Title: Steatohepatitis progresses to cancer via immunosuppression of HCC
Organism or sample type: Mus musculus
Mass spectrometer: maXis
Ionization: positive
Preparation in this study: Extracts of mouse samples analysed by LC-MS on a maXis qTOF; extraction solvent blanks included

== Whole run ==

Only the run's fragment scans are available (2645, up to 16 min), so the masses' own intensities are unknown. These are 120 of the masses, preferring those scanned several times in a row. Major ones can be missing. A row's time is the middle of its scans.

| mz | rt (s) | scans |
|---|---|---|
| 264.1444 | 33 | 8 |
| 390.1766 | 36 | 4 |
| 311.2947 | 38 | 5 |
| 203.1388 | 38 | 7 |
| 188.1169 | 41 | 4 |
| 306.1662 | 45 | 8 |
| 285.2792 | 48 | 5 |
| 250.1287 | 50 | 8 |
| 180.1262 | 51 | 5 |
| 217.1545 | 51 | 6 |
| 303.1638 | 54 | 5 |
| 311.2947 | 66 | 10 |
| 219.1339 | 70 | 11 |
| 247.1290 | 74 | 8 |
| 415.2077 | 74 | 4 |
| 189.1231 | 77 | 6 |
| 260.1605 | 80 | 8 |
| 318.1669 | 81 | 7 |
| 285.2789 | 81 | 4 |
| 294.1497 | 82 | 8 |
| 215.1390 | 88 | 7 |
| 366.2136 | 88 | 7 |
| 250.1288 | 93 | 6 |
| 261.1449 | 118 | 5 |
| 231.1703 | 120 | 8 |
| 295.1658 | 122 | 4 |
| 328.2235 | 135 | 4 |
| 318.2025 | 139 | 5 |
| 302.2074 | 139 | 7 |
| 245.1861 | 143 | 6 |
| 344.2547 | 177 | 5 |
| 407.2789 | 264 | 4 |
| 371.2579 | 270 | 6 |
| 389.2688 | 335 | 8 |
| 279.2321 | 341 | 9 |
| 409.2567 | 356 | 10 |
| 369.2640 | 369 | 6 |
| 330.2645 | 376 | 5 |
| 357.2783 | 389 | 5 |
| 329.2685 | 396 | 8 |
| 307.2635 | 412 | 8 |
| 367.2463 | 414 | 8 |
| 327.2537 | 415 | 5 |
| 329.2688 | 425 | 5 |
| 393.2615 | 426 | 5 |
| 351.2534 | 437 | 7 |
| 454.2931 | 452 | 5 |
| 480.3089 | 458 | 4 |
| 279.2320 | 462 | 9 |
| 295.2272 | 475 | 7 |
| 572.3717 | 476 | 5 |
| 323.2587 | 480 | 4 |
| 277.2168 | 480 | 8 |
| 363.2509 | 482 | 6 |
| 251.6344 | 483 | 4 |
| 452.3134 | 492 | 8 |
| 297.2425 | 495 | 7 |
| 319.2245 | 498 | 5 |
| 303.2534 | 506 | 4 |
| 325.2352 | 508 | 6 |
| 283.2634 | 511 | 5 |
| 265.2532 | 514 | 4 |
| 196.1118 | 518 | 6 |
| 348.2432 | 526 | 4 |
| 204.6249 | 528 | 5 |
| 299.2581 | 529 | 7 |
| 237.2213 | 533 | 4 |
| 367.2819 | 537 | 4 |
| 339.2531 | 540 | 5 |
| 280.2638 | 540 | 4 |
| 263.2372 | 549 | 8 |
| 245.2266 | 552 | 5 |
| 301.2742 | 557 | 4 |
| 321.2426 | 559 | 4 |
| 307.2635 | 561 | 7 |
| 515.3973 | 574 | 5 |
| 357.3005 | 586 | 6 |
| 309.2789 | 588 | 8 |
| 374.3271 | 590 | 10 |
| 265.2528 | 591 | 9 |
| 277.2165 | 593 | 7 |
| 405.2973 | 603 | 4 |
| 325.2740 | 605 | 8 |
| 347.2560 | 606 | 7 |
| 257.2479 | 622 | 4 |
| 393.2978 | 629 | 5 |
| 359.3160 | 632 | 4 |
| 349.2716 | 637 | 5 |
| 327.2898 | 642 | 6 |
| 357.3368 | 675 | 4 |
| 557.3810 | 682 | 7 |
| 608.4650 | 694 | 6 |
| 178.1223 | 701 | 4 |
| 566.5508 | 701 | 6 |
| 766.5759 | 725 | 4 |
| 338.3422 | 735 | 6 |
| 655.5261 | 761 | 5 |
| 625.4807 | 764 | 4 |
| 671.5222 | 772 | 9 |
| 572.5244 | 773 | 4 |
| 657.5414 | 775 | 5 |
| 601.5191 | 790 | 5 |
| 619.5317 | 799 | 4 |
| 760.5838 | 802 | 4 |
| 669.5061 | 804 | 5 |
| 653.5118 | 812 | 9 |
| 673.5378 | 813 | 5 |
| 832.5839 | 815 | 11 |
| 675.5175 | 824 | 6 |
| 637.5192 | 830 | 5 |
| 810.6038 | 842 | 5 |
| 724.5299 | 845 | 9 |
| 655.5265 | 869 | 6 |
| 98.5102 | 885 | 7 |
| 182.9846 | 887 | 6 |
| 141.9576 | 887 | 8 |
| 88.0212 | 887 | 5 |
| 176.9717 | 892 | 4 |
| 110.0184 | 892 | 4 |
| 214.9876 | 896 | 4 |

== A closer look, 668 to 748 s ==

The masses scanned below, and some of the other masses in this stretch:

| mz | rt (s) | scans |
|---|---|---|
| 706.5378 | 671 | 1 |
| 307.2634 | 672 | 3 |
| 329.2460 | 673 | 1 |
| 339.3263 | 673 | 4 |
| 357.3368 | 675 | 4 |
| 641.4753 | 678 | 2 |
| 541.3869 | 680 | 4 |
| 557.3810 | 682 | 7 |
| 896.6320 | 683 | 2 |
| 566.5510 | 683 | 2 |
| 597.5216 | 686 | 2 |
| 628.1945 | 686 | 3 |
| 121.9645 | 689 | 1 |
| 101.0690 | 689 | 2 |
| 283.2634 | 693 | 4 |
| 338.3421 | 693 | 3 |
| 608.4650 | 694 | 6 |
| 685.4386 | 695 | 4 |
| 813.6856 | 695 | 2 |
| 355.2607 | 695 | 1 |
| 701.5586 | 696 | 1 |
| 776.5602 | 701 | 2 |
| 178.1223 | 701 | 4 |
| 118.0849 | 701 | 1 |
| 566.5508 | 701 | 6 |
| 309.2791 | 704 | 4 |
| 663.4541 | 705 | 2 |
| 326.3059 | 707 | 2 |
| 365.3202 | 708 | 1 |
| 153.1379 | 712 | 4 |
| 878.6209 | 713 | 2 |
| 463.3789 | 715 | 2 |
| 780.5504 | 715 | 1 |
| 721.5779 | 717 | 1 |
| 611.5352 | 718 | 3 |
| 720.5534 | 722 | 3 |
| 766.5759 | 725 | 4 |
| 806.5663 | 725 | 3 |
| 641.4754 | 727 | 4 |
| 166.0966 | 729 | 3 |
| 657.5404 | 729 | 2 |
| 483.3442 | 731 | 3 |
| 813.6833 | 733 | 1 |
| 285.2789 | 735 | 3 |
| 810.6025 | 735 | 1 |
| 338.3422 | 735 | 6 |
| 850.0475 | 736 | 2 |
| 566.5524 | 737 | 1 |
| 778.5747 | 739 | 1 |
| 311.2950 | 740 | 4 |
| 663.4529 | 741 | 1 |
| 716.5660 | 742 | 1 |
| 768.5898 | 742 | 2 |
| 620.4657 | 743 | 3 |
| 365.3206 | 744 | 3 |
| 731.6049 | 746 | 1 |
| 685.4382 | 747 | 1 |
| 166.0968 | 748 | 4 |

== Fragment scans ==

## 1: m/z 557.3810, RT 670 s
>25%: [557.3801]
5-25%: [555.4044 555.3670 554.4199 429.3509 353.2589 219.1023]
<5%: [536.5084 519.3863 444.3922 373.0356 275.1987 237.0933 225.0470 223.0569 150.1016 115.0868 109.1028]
Small ions: 150.1016 C8H12N3+, 115.0868 C5H11N2O+.

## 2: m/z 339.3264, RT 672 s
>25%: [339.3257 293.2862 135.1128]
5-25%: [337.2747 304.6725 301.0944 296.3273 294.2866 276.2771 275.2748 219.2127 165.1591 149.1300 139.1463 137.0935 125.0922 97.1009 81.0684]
Best ion formula, uncertain: C22H43O2+.

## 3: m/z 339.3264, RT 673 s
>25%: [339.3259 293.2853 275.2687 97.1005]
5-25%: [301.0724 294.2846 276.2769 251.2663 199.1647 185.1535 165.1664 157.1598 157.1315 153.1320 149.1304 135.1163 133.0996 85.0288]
Best ion formula, uncertain: C22H43O2+.

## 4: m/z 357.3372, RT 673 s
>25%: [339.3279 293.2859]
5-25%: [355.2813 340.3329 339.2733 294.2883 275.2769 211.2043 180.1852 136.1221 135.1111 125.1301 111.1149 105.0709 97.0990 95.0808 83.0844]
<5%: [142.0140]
Best ion formula, uncertain: C22H45O3+.

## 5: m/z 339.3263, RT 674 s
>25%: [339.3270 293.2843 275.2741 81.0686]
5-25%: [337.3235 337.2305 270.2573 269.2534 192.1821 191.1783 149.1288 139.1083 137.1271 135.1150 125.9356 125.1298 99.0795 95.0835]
Mass differences fit C2H6O to 293.2843.

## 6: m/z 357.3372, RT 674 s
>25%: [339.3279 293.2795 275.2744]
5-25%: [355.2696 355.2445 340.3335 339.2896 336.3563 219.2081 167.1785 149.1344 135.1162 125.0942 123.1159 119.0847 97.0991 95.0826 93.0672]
Best ion formula, uncertain: C22H45O3+.

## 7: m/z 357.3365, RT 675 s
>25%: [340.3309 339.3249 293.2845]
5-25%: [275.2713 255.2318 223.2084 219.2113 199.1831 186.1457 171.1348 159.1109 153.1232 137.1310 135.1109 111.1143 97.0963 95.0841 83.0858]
Ion C22H45O3+, likely [M+H]+ of C22H44O3; structure open. Likely class: Fatty Acyls.
Peaks:
m/z 339.3249 C22H43O2+ (loss of H2O)
m/z 275.2713 C20H35+
m/z 255.2318 C16H31O2+
m/z 137.1310 C10H17+
m/z 83.0858 C6H11+
Possible structures for C22H44O3 [M+H]+ (probability):
9-hydroxydocosanoic acid, CCCCCCCCCCCCCC(O)CCCCCCCC(=O)O (15%)
14-hydroxydocosanoic acid, CCCCCCCCC(O)CCCCCCCCCCCCC(=O)O (6%)
not listed (79%)

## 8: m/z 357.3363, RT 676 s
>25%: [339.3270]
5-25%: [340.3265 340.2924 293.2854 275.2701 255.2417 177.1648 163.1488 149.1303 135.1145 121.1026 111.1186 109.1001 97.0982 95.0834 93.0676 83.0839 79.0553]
Ion formula C22H45O3+; adduct and structure open. This scan alone may not settle the call.

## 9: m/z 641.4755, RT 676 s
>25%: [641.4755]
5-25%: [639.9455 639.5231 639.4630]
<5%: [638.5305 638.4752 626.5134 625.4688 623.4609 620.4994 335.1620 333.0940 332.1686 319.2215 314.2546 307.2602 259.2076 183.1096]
Best ion formula, uncertain: C40H65O6+. This scan alone may not settle the call.

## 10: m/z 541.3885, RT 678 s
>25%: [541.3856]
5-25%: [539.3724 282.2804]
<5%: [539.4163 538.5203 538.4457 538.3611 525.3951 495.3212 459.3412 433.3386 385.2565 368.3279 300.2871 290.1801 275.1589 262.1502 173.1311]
Small ions: 173.1311 C13H17+.

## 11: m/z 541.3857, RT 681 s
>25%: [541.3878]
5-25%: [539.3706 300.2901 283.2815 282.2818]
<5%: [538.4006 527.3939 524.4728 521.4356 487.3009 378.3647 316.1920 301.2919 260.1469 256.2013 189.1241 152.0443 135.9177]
Small ions: 152.0443 C6H6N3O2+.

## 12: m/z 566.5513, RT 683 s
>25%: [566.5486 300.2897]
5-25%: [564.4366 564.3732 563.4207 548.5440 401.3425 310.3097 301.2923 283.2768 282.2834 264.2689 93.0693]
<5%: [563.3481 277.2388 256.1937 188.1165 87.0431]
Ion formula C36H72NO3+; adduct and structure open.

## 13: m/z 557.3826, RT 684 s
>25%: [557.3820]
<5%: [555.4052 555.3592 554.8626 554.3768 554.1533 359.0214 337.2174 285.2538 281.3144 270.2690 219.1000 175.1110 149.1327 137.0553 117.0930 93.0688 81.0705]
Small ions: 149.1327 C11H17+, 93.0688 C7H9+.

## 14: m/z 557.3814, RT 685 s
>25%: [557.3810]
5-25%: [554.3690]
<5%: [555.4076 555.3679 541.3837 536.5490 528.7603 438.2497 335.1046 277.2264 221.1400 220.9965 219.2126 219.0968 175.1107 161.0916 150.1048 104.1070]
Small ions: 161.0916 C6H13N2O3+, 104.1070 C5H14NO+. Commonly read as 104.1070 (choline), though other structures fit.

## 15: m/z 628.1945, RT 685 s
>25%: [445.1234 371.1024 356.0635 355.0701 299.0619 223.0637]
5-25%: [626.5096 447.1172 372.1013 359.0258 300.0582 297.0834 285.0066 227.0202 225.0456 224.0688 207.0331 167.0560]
Likely siloxane background ion.

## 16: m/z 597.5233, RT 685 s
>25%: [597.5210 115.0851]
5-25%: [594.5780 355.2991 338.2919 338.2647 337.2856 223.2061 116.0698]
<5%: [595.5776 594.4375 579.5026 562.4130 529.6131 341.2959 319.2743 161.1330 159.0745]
Best ion formula, uncertain: C35H69N2O5+. This scan alone may not settle the call.
Peaks:
m/z 597.5210 C35H69N2O5+ (precursor)
m/z 319.2743 C20H35N2O+
m/z 116.0698 C5H10NO2+
m/z 115.0851 C5H11N2O+
Possible structures for C35H68N2O5 [M+H]+ (probability):
CCCCCCCCCCCCCCC(=O)OC(CCCCCCC)CCCCCCC(=O)NC(CCCN)C(=O)O (14%)
CCCCCCCCCCCCC(=O)OC(CCCCCCCC)CCCCCCCC(=O)NC(CCCN)C(=O)O (7%)
5-amino-2-(9-decanoyloxyicosanoylamino)pentanoic acid, CCCCCCCCCCCC(CCCCCCCC(=O)NC(CCCN)C(=O)O)OC(=O)CCCCCCCCC (6%)
5-amino-2-(9-undecanoyloxynonadecanoylamino)pentanoic acid, CCCCCCCCCCC(=O)OC(CCCCCCCCCC)CCCCCCCC(=O)NC(CCCN)C(=O)O (5%)
5-amino-2-(9-dodecanoyloxyoctadecanoylamino)pentanoic acid, CCCCCCCCCCCC(=O)OC(CCCCCCCCC)CCCCCCCC(=O)NC(CCCN)C(=O)O (4%)
not listed (64%)

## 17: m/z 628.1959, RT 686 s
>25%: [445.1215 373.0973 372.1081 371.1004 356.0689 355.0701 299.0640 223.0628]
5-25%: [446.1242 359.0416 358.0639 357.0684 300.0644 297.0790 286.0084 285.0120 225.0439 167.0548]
Likely siloxane background ion.

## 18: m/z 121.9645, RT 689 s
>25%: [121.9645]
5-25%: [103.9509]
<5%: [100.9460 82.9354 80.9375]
Likely inorganic or metal-containing ion.

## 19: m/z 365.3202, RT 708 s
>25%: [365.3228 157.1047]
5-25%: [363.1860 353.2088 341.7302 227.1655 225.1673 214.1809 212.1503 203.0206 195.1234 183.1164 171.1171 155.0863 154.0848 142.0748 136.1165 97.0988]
No confident match or formula.

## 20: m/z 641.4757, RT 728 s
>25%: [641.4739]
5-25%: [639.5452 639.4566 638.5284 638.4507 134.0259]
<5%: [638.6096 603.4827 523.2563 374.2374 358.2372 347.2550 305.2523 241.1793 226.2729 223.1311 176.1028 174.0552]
Best ion formula, uncertain: C40H65O6+. This scan alone may not settle the call.

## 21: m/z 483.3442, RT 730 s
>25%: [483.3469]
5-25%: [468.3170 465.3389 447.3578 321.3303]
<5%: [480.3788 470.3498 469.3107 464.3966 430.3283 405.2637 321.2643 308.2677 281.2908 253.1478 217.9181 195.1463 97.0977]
Best ion formula, uncertain: C31H47O4+. This scan alone may not settle the call.

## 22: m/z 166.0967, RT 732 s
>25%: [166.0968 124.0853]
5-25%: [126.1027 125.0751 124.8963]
Best ion formula, uncertain: C8H12N3O+. This scan alone may not settle the call.

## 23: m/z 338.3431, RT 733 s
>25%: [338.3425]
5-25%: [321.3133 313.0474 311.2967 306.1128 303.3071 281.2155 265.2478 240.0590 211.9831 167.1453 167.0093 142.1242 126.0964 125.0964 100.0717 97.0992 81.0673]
Best ion formula, uncertain: C22H44NO+. This scan alone may not settle the call.

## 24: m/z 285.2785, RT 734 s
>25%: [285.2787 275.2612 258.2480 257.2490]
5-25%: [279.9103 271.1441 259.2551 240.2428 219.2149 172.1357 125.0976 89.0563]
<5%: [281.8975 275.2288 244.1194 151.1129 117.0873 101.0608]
Best ion formula, uncertain: C18H37O2+.

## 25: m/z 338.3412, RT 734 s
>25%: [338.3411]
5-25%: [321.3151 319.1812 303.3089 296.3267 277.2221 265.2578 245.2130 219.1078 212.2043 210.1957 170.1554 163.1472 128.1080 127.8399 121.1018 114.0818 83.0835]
Best ion formula, uncertain: C22H44NO+.

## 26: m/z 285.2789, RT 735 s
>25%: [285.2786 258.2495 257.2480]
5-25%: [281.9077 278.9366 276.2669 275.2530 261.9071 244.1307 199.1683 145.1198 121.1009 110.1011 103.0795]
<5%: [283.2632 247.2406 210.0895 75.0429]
Ion formula C18H37O2+; adduct and structure open.

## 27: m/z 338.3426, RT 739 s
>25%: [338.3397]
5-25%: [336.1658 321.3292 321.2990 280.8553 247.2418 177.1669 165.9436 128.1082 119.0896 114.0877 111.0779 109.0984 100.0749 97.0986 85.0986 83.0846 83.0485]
Best ion formula, uncertain: C22H44NO+. This scan alone may not settle the call.

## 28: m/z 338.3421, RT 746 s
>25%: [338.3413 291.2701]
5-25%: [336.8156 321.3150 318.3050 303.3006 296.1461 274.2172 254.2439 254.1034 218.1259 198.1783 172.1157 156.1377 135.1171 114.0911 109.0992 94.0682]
Best ion formula, uncertain: C22H44NO+.

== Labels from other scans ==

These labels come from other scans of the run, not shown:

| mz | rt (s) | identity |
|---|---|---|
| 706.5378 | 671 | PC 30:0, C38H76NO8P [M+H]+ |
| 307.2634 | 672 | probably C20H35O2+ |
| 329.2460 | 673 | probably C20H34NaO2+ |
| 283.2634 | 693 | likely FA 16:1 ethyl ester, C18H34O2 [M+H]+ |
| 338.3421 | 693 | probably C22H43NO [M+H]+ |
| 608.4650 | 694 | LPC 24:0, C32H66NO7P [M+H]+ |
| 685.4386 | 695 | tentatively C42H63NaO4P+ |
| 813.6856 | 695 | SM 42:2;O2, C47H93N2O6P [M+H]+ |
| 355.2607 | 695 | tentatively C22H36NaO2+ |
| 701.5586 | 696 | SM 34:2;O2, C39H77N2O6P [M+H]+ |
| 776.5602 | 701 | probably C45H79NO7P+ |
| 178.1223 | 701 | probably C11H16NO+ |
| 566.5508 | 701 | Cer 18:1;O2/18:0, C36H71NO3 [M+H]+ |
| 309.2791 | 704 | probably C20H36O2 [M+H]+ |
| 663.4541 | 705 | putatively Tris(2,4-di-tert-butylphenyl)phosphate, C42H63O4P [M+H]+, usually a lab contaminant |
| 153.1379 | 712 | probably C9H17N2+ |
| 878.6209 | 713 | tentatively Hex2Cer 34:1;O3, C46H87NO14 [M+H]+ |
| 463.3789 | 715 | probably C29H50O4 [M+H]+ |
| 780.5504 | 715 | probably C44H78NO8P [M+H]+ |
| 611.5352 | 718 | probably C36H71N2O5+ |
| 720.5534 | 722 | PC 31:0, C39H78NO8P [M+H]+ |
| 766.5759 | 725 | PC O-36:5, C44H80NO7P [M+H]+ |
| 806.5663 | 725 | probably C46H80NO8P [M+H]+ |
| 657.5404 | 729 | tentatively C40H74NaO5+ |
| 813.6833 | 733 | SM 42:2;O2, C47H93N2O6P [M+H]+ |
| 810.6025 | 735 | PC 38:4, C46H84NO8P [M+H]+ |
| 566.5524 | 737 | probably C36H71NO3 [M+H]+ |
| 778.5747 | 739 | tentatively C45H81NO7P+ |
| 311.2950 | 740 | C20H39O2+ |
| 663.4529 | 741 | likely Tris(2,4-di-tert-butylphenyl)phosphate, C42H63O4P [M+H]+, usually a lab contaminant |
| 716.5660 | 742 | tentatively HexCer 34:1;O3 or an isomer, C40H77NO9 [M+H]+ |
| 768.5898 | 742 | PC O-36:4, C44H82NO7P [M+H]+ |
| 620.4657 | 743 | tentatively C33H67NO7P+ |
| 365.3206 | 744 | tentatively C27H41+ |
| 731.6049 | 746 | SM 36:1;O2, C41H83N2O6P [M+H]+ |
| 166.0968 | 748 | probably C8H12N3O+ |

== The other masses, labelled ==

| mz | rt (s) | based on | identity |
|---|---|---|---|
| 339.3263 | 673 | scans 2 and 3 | tentatively C22H43O2+ |
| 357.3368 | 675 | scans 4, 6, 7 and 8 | probably C22H44O3 [M+H]+ |
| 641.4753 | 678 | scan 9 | tentatively C40H65O6+ |
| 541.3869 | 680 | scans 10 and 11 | unlabelled |
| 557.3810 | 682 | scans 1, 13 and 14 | unlabelled |
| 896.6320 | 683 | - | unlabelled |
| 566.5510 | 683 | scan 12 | probably C36H72NO3+ |
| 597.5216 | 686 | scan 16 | tentatively C35H69N2O5+ |
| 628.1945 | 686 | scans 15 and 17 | probably a siloxane background ion |
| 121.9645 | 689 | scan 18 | probably an inorganic or metal-containing ion |
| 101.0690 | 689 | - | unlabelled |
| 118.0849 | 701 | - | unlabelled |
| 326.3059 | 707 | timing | probably [M+NH4]+ of the molecule that gives 309.2791 (C20H36O2) |
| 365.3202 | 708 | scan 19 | unlabelled |
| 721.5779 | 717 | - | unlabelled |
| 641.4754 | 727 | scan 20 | tentatively C40H65O6+ |
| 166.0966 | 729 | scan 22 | tentatively C8H12N3O+ |
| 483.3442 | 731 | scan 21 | tentatively C31H47O4+ |
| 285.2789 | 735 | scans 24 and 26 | tentatively C18H37O2+ |
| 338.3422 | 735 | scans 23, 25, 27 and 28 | tentatively C22H44NO+ |
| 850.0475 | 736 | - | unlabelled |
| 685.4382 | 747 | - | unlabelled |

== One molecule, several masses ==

- At 704 s, 2 masses probably come from one molecule, C20H36O2: 309.2791 [M+H]+ and 326.3059 [M+NH4]+.